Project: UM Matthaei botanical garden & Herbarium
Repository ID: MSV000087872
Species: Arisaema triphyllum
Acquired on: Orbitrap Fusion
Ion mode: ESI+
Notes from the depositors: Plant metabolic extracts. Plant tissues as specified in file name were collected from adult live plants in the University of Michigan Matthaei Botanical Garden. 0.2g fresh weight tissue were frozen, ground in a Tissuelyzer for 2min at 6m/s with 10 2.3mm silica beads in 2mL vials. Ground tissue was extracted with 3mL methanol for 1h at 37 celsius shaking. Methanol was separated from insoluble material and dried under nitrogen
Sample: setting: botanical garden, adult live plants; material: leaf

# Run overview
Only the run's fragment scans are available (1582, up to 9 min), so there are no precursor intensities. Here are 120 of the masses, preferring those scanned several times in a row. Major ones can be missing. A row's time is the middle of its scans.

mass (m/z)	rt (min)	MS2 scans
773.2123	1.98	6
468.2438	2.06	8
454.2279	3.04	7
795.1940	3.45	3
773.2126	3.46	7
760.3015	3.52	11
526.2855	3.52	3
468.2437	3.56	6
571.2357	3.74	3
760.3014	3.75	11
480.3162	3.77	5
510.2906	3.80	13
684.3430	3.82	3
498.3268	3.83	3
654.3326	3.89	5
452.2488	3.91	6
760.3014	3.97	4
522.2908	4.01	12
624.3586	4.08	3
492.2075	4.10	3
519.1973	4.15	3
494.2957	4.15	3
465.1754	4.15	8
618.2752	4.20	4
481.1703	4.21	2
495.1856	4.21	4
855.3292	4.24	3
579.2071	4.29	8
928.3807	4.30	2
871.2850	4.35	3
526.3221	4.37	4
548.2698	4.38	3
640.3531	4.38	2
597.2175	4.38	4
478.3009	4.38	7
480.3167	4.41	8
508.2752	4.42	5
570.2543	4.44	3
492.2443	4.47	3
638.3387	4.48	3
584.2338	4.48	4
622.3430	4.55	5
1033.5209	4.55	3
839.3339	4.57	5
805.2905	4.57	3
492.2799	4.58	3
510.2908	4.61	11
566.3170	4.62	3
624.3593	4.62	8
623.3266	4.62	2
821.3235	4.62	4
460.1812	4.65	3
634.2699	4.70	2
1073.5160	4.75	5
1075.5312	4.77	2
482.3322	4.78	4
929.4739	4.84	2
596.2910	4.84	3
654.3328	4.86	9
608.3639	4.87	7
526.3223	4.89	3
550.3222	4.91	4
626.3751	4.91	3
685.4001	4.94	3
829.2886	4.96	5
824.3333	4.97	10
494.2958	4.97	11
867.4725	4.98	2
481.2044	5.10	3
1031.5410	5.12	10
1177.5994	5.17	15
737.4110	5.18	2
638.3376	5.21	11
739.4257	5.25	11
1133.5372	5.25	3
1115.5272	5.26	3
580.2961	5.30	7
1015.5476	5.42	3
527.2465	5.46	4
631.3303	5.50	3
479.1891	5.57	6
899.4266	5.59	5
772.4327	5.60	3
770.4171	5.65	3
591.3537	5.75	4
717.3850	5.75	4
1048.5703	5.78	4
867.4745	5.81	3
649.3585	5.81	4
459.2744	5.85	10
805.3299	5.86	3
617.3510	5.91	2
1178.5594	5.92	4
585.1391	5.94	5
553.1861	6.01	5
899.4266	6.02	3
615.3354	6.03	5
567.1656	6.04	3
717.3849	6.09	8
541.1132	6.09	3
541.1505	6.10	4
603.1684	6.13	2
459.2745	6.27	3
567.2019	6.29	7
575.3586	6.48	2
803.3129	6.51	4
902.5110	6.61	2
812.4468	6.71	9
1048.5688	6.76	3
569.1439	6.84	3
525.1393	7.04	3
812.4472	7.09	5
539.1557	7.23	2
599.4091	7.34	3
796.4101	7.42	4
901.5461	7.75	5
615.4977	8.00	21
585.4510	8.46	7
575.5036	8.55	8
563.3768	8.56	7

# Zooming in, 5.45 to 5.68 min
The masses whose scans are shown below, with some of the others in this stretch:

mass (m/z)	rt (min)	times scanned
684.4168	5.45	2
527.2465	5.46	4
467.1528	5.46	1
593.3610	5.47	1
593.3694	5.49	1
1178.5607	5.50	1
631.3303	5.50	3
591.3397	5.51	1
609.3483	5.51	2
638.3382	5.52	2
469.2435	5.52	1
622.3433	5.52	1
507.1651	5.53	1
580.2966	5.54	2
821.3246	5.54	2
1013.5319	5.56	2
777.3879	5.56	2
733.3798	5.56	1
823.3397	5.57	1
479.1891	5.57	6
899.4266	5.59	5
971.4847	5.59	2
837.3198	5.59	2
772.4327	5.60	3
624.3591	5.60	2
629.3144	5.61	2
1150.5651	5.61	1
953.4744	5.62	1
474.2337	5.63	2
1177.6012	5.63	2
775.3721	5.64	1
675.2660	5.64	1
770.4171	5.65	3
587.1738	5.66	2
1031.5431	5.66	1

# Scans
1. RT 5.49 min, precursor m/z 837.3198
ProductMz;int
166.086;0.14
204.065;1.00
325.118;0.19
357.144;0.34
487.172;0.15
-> Ion C41H49N4O15+, likely [M+H]+ of C41H48N4O15; structure open. Confidence 0.74.
Peaks:
166.086 = C9H12NO2+
204.065 = C11H10NO3+
325.118 = C18H17N2O4+
357.144 = C19H21N2O5+
487.172 = C24H27N2O9+

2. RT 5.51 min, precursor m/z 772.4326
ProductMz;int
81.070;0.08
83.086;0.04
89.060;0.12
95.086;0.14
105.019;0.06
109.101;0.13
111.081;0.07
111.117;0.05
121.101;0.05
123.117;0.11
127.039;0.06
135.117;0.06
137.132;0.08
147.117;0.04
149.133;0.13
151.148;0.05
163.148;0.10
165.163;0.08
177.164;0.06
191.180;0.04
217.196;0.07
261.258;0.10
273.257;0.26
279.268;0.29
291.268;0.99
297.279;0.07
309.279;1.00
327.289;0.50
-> Small ions: 165.163 C12H21+, 163.148 C12H19+, 149.133 C11H17+, 137.132 C10H17+, 135.117 C10H15+, 127.039 C6H7O3+, 123.117 C9H15+, 111.081 C7H11O+, 109.101 C8H13+, 105.019 C3H5O4+, 95.086 C7H11+, 89.060 C4H9O2+, 81.070 C6H9+. No confident formula. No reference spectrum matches.

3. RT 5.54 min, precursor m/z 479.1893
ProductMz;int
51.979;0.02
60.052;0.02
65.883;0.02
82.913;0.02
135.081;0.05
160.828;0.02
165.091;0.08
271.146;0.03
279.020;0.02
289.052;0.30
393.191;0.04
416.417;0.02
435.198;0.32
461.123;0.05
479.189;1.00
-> Ion C22H32NaO10+, likely [M+Na]+ of C22H32O10; structure open. This scan alone may not settle the call. Confidence 0.89.
Peaks:
135.081 = C9H11O+
165.091 = C10H13O2+
289.052 = C9H14NaO9+
393.191 = C21H29O7+ (loss of CH3NaO3)
435.198 = C21H32NaO8+ (loss of CO2)
479.189 = C22H32NaO10+ precursor
Ranked candidates for C22H32O10 [M+Na]+:
CC1=CC(=O)CC(C)(C)C1C=CC(C)OC1OC(COC(=O)CC(=O)O)C(O)C(O)C1O (in silico): 0.13
something else: 0.87

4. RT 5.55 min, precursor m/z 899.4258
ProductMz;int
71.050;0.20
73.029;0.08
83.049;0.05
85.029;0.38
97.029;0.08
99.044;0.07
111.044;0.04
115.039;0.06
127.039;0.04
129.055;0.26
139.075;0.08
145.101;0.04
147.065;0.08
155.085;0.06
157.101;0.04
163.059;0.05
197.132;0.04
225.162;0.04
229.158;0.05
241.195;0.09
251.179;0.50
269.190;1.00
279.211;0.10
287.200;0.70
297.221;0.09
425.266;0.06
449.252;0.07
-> Ion formula probably C44H67O19+. Confidence 0.82.
Peaks:
71.050 = C4H7O+
73.029 = C3H5O2+
83.049 = C5H7O+
85.029 = C4H5O2+
97.029 = C5H5O2+
99.044 = C5H7O2+
111.044 = C6H7O2+
115.039 = C5H7O3+
127.039 = C6H7O3+
129.055 = C6H9O3+
139.075 = C8H11O2+
145.101 = C11H13+
147.065 = C6H11O4+
155.085 = C12H11+
157.101 = C12H13+
163.059 = C6H11O5+
197.132 = C15H17+
229.158 = C16H21O+
241.195 = C18H25+
251.179 = C19H23+
269.190 = C19H25O+
279.211 = C21H27+
287.200 = C19H27O2+
297.221 = C21H29O+
449.252 = C25H37O7+

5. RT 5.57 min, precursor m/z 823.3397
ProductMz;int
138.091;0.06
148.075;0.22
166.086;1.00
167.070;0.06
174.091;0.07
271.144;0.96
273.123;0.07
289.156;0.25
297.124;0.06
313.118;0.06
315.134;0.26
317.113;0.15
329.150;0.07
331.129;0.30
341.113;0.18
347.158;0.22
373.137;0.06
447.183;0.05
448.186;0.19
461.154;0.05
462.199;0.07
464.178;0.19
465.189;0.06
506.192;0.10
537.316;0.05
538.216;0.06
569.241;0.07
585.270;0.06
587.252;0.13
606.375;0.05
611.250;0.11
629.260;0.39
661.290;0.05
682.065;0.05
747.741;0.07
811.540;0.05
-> Ion C41H51N4O14+, likely [M+H]+ of C41H50N4O14; structure open. This scan alone may not settle the call. Confidence 0.73.
Peaks:
138.091 = C8H12NO+
148.075 = C9H10NO+
166.086 = C9H12NO2+
167.070 = C9H11O3+
174.091 = C11H12NO+
271.144 = C16H19N2O2+
273.123 = C15H17N2O3+
289.156 = C16H21N2O3+
297.124 = C17H17N2O3+
313.118 = C17H17N2O4+
315.134 = C17H19N2O4+
317.113 = C16H17N2O5+
329.150 = C18H21N2O4+
331.129 = C17H19N2O5+
341.113 = C18H17N2O5+
347.158 = C15H25NO8+•
448.186 = C25H26N3O5+
461.154 = C22H25N2O9+
464.178 = C22H28N2O9+•
506.192 = C27H28N3O7+
569.241 = C32H33N4O6+
661.290 = C40H41N2O7+

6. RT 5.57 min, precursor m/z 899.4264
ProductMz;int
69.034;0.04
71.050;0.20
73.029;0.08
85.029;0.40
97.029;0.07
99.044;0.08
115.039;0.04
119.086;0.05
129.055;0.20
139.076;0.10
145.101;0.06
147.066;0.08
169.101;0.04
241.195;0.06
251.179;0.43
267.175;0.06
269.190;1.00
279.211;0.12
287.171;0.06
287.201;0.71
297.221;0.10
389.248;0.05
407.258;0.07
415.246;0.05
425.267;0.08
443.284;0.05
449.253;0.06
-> Ion formula probably C44H67O19+. Confidence 0.82.
Peaks:
69.034 = C4H5O+
71.050 = C4H7O+
73.029 = C3H5O2+
85.029 = C4H5O2+
97.029 = C5H5O2+
99.044 = C5H7O2+
115.039 = C5H7O3+
119.086 = C9H11+
129.055 = C6H9O3+
139.076 = C8H11O2+
145.101 = C11H13+
147.066 = C6H11O4+
169.101 = C13H13+
241.195 = C18H25+
251.179 = C19H23+
267.175 = C19H23O+
269.190 = C19H25O+
279.211 = C21H27+
287.201 = C19H27O2+
297.221 = C21H29O+
389.248 = C27H33O2+
407.258 = C27H35O3+
415.246 = C25H35O5+
425.267 = C27H37O4+
443.284 = C20H43O10+
449.253 = C25H37O7+

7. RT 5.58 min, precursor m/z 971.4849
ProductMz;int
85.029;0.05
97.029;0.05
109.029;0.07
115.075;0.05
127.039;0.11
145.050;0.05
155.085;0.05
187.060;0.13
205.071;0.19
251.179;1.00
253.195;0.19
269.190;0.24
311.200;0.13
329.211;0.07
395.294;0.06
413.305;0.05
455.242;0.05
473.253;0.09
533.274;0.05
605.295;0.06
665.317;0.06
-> Ion C48H75O20+, likely [M+H]+ of C48H74O20; structure open. Confidence 0.82. Class: Steroids and steroid derivatives.
Peaks:
85.029 = C4H5O2+
97.029 = C5H5O2+
109.029 = C6H5O2+
115.075 = C6H11O2+
127.039 = C6H7O3+
145.050 = C6H9O4+
155.085 = C12H11+
187.060 = C8H11O5+
205.071 = C8H13O6+
251.179 = C19H23+
253.195 = C19H25+
269.190 = C19H25O+
311.200 = C21H27O2+
329.211 = C21H29O3+
395.294 = C27H39O2+
413.305 = C27H41O3+
455.242 = C27H35O6+
473.253 = C27H37O7+
605.295 = C32H45O11+
665.317 = C34H49O13+

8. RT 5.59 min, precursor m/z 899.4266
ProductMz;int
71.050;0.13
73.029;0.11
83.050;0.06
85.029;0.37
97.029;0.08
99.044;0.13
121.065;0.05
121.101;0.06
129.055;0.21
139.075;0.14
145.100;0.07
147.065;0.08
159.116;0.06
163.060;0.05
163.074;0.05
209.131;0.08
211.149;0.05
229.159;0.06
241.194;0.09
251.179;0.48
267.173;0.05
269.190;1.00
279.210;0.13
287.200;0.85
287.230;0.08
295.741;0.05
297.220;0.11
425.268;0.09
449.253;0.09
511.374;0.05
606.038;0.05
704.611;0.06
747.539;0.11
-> Ion formula probably C44H67O19+. Confidence 0.82.
Peaks:
71.050 = C4H7O+
73.029 = C3H5O2+
83.050 = C5H7O+
85.029 = C4H5O2+
97.029 = C5H5O2+
99.044 = C5H7O2+
121.065 = C8H9O+
121.101 = C9H13+
129.055 = C6H9O3+
139.075 = C8H11O2+
145.100 = C11H13+
147.065 = C6H11O4+
163.060 = C6H11O5+
229.159 = C16H21O+
251.179 = C19H23+
267.173 = C19H23O+
269.190 = C19H25O+
279.210 = C21H27+
287.200 = C19H27O2+
425.268 = C27H37O4+
449.253 = C25H37O7+

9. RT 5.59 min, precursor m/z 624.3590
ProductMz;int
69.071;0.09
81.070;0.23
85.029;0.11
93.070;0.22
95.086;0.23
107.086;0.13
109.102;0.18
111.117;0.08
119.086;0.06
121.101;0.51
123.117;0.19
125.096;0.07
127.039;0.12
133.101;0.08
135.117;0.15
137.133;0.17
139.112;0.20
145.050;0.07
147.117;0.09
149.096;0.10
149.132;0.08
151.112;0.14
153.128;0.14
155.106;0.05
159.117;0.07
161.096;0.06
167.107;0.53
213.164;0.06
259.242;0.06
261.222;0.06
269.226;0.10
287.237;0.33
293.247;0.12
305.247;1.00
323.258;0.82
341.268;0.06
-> Ion formula probably C29H54NO13+. This ion alone may not settle the call. Confidence 0.64.
Peaks:
69.071 = C5H9+
81.070 = C6H9+
85.029 = C4H5O2+
93.070 = C7H9+
95.086 = C7H11+
107.086 = C8H11+
109.102 = C8H13+
111.117 = C8H15+
119.086 = C9H11+
121.101 = C9H13+
123.117 = C9H15+
125.096 = C8H13O+
127.039 = C6H7O3+
133.101 = C10H13+
135.117 = C10H15+
137.133 = C10H17+
139.112 = C9H15O+
145.050 = C6H9O4+
147.117 = C11H15+
149.096 = C10H13O+
149.132 = C11H17+
151.112 = C10H15O+
153.128 = C10H17O+
155.106 = C9H15O2+
159.117 = C12H15+
161.096 = C11H13O+
167.107 = C10H15O2+
213.164 = C16H21+
259.242 = C19H31+
261.222 = C18H29O+
269.226 = C20H29+
287.237 = C20H31O+
293.247 = C19H33O2+
305.247 = C20H33O2+
323.258 = C20H35O3+
341.268 = C20H37O4+

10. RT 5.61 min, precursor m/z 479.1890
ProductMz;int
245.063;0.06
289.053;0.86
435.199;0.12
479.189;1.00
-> Ion C22H32NaO10+, likely [M+Na]+ of C22H32O10; structure open. Confidence 0.99.
Peaks:
245.063 = C8H14NaO7+
289.053 = C9H14NaO9+
435.199 = C21H32NaO8+ (loss of CO2)
479.189 = C22H32NaO10+ precursor
Ranked candidates for C22H32O10 [M+Na]+:
CC1=CC(=O)CC(C)(C)C1C=CC(C)OC1OC(COC(=O)CC(=O)O)C(O)C(O)C1O (in silico): 0.16
CC(=O)C=CC1C(C)=CC(OC2OC(COC(=O)CC(=O)O)C(O)C(O)C2O)CC1(C)C (in silico): 0.03
something else: 0.81

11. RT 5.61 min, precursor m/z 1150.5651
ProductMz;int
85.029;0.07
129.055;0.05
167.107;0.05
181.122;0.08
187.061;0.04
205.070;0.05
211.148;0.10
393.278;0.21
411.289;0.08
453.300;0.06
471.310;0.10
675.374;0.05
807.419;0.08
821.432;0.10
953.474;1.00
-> Ion C54H88NO25+, likely [M+NH4]+ of C54H84O25; structure open. This scan alone may not settle the call. Confidence 0.89.
Peaks:
85.029 = C4H5O2+
129.055 = C6H9O3+
167.107 = C10H15O2+
181.122 = C11H17O2+
187.061 = C8H11O5+
205.070 = C8H13O6+
211.148 = C16H19+
393.278 = C27H37O2+
411.289 = C27H39O3+
453.300 = C29H41O4+
471.310 = C29H43O5+
675.374 = C37H55O11+
821.432 = C43H65O15+
953.474 = C48H73O19+
Ranked candidates for C54H84O25 [M+NH4]+:
CC1(C)CC2C3=CCC4C5(C)CCC(OC6OC(C(=O)O)C(O)C(OC7OC(CO)C(O)C(O)C7OC7OC(CO)C(O)C(O)C7O)C6OC6OC(CO)C(O)C(O)C6O)C(C)(C)C5CCC4(C)C3(C)CC(O)C23CC1OC3=O (in silico): 0.07
Saponoside A, CC1(C)CCC2(C(=O)OC3OC(COC4OC(CO)C(O)C(O)C4O)C(O)C(OC4OC(CO)C(O)C(O)C4O)C3O)CCC3(C)C(=CCC4C5(C)CCC(OC6OC(C(=O)O)C(O)C(O)C6O)C(C)(C=O)C5CCC43C)C2C1: 0.04
CC1(C)CCC2(C(=O)O)C(=O)CC3(C)C(=CCC4C5(C)CCC(OC6OC(C(=O)O)C(O)C(OC7OC(CO)C(O)C(O)C7OC7OC(CO)C(O)C(O)C7O)C6OC6OC(CO)C(O)C(O)C6O)C(C)(C)C5CCC43C)C2C1: 0.04
CC(=O)OC1C(OC=C(C)C(=O)O)C(C)(C)CC2C3=CCC4C5(C)CCC(OC6OC(C(=O)O)C(OC7OC(CO)C(O)C(O)C7O)C(O)C6OC6OC(CO)C(O)C(O)C6O)C(C)(CO)C5CCC4(C)C3(C)CC(O)C21CO: 0.03
something else: 0.82

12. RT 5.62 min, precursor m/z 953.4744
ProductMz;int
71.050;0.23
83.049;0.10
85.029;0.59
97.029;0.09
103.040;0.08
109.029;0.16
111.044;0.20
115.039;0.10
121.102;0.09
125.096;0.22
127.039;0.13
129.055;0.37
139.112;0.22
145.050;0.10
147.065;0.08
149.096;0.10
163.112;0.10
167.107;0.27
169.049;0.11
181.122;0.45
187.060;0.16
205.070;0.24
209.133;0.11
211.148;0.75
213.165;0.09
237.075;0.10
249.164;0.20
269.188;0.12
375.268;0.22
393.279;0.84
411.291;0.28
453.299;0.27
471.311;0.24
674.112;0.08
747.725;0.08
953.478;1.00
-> Small ions: 163.112 C11H15O+, 149.096 C10H13O+, 147.065 C6H11O4+, 139.112 C9H15O+, 129.055 C6H9O3+, 127.039 C6H7O3+, 125.096 C8H13O+, 121.102 C9H13+, 115.039 C5H7O3+, 111.044 C6H7O2+, 109.029 C6H5O2+, 97.029 C5H5O2+, 85.029 C4H5O2+, 83.049 C5H7O+, 71.050 C4H7O+. No confident formula. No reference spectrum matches.

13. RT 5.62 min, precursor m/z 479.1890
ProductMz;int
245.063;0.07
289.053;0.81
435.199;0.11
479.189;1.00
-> Ion C22H32NaO10+, likely [M+Na]+ of C22H32O10; structure open. Confidence 0.99.
Peaks:
245.063 = C8H14NaO7+
289.053 = C9H14NaO9+
435.199 = C21H32NaO8+ (loss of CO2)
479.189 = C22H32NaO10+ precursor
Ranked candidates for C22H32O10 [M+Na]+:
CC1=CC(=O)CC(C)(C)C1C=CC(C)OC1OC(COC(=O)CC(=O)O)C(O)C(O)C1O (in silico): 0.16
CC(=O)C=CC1C(C)=CC(OC2OC(COC(=O)CC(=O)O)C(O)C(O)C2O)CC1(C)C (in silico): 0.03
something else: 0.81

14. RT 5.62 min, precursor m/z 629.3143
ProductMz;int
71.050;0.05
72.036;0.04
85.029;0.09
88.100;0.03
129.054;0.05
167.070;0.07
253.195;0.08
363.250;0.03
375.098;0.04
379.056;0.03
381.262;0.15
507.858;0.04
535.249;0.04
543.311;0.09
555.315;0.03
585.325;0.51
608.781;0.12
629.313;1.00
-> Ion formula probably C29H50NaO13+. This scan alone may not settle the call. Confidence 0.72.
Peaks:
71.050 = C4H7O+
85.029 = C4H5O2+
129.054 = C6H9O3+
167.070 = C9H11O3+
253.195 = C19H25+
363.250 = C20H36NaO4+
585.325 = C28H50NaO11+ (loss of CO2)
629.313 = C29H50NaO13+ precursor

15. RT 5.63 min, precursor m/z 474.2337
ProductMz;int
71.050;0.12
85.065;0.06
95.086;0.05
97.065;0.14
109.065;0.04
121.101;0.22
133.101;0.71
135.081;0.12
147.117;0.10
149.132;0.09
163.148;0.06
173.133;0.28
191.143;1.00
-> Elutes with scan 3, and together they fit one molecule, C22H32O10, as [M+Na]+ there and [M+NH4]+ here. The ion is then C22H36NO10+.
Peaks:
71.050 = C4H7O+
85.065 = C5H9O+
95.086 = C7H11+
97.065 = C6H9O+
109.065 = C7H9O+
121.101 = C9H13+
133.101 = C10H13+
135.081 = C9H11O+
147.117 = C11H15+
149.132 = C11H17+
163.148 = C12H19+
173.133 = C13H17+
191.143 = C13H19O+

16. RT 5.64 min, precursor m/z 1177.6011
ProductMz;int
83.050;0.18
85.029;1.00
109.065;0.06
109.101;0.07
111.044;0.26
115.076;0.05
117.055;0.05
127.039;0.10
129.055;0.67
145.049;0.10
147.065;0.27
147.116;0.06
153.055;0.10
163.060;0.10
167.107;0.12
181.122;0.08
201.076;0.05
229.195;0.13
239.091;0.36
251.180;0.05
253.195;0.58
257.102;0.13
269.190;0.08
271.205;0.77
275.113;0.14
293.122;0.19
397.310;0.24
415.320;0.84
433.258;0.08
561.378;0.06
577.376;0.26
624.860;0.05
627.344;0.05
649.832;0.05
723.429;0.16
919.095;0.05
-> Composition C57H93O25+; not identified further. Confidence 1.00. Class: Steroids and steroid derivatives.
Peaks:
83.050 = C5H7O+
85.029 = C4H5O2+
109.065 = C7H9O+
109.101 = C8H13+
111.044 = C6H7O2+
115.076 = C6H11O2+
117.055 = C5H9O3+
127.039 = C6H7O3+
129.055 = C6H9O3+
145.049 = C6H9O4+
147.065 = C6H11O4+
147.116 = C11H15+
153.055 = C8H9O3+
163.060 = C6H11O5+
167.107 = C10H15O2+
181.122 = C11H17O2+
201.076 = C9H13O5+
229.195 = C17H25+
239.091 = C12H15O5+
251.180 = C19H23+
253.195 = C19H25+
257.102 = C12H17O6+
269.190 = C19H25O+
271.205 = C19H27O+
275.113 = C12H19O7+
293.122 = C12H21O8+
397.310 = C27H41O2+
415.320 = C27H43O3+
433.258 = C25H37O6+
723.429 = C39H63O12+

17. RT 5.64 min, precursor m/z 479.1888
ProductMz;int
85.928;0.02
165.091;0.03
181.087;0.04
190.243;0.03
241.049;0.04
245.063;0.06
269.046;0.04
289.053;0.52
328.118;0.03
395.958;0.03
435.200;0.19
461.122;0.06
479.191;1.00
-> Ion C22H32NaO10+, likely [M+Na]+ of C22H32O10; structure open. Confidence 0.94.
Peaks:
165.091 = C10H13O2+
241.049 = C14H9O4+
245.063 = C8H14NaO7+
289.053 = C9H14NaO9+
435.200 = C21H32NaO8+ (loss of CO2)
479.191 = C22H32NaO10+ precursor
Ranked candidates for C22H32O10 [M+Na]+:
CC1=CC(=O)CC(C)(C)C1C=CC(C)OC1OC(COC(=O)CC(=O)O)C(O)C(O)C1O (in silico): 0.16
CC(=O)C=CC1C(C)=CC(OC2OC(COC(=O)CC(=O)O)C(O)C(O)C2O)CC1(C)C (in silico): 0.03
something else: 0.81

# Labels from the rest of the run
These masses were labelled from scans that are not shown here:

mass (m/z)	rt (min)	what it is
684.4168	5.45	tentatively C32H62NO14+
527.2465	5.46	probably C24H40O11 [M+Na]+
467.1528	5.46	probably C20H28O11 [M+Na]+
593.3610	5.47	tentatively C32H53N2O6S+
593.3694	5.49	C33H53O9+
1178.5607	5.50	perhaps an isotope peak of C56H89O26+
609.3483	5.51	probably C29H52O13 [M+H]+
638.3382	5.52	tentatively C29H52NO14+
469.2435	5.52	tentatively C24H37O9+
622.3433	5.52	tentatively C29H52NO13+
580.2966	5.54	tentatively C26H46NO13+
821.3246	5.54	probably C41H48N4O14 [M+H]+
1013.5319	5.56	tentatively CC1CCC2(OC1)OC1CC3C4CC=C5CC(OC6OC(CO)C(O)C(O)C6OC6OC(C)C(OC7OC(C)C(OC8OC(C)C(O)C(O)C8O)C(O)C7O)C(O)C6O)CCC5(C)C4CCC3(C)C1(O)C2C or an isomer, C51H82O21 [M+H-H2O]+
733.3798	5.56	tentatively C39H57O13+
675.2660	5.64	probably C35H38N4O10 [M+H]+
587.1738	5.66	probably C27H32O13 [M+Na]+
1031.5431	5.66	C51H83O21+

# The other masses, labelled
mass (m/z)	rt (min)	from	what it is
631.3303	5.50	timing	probably [M+Na]+ of the molecule that gives 609.3483 (C29H52O13)
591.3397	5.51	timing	probably [M+H-H2O]+ of the molecule that gives 609.3483 (C29H52O13)
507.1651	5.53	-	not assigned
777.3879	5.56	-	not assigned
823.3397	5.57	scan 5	probably C41H50N4O14 [M+H]+
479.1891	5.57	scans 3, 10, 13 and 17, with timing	probably [M+Na]+ of the molecule that gives 474.2337 (C22H32O10)
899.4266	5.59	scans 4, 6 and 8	tentatively C44H67O19+
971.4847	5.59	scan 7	probably C48H74O20 [M+H]+
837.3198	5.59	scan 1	probably C41H48N4O15 [M+H]+
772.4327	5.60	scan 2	not assigned
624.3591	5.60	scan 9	tentatively C29H54NO13+
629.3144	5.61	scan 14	tentatively C29H50NaO13+
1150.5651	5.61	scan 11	probably C54H84O25 [M+NH4]+
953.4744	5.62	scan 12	not assigned
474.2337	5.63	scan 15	probably C22H32O10 [M+NH4]+
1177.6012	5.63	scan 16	C57H93O25+
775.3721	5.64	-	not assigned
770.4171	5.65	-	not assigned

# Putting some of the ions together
- At 5.51 min, 3 masses probably come from one molecule, C29H52O13: 609.3483 [M+H]+, 631.3303 [M+Na]+ and 591.3397 [M+H-H2O]+.
- At 5.63 min, 2 masses probably come from one molecule, C22H32O10: 474.2337 [M+NH4]+ and 479.1891 [M+Na]+.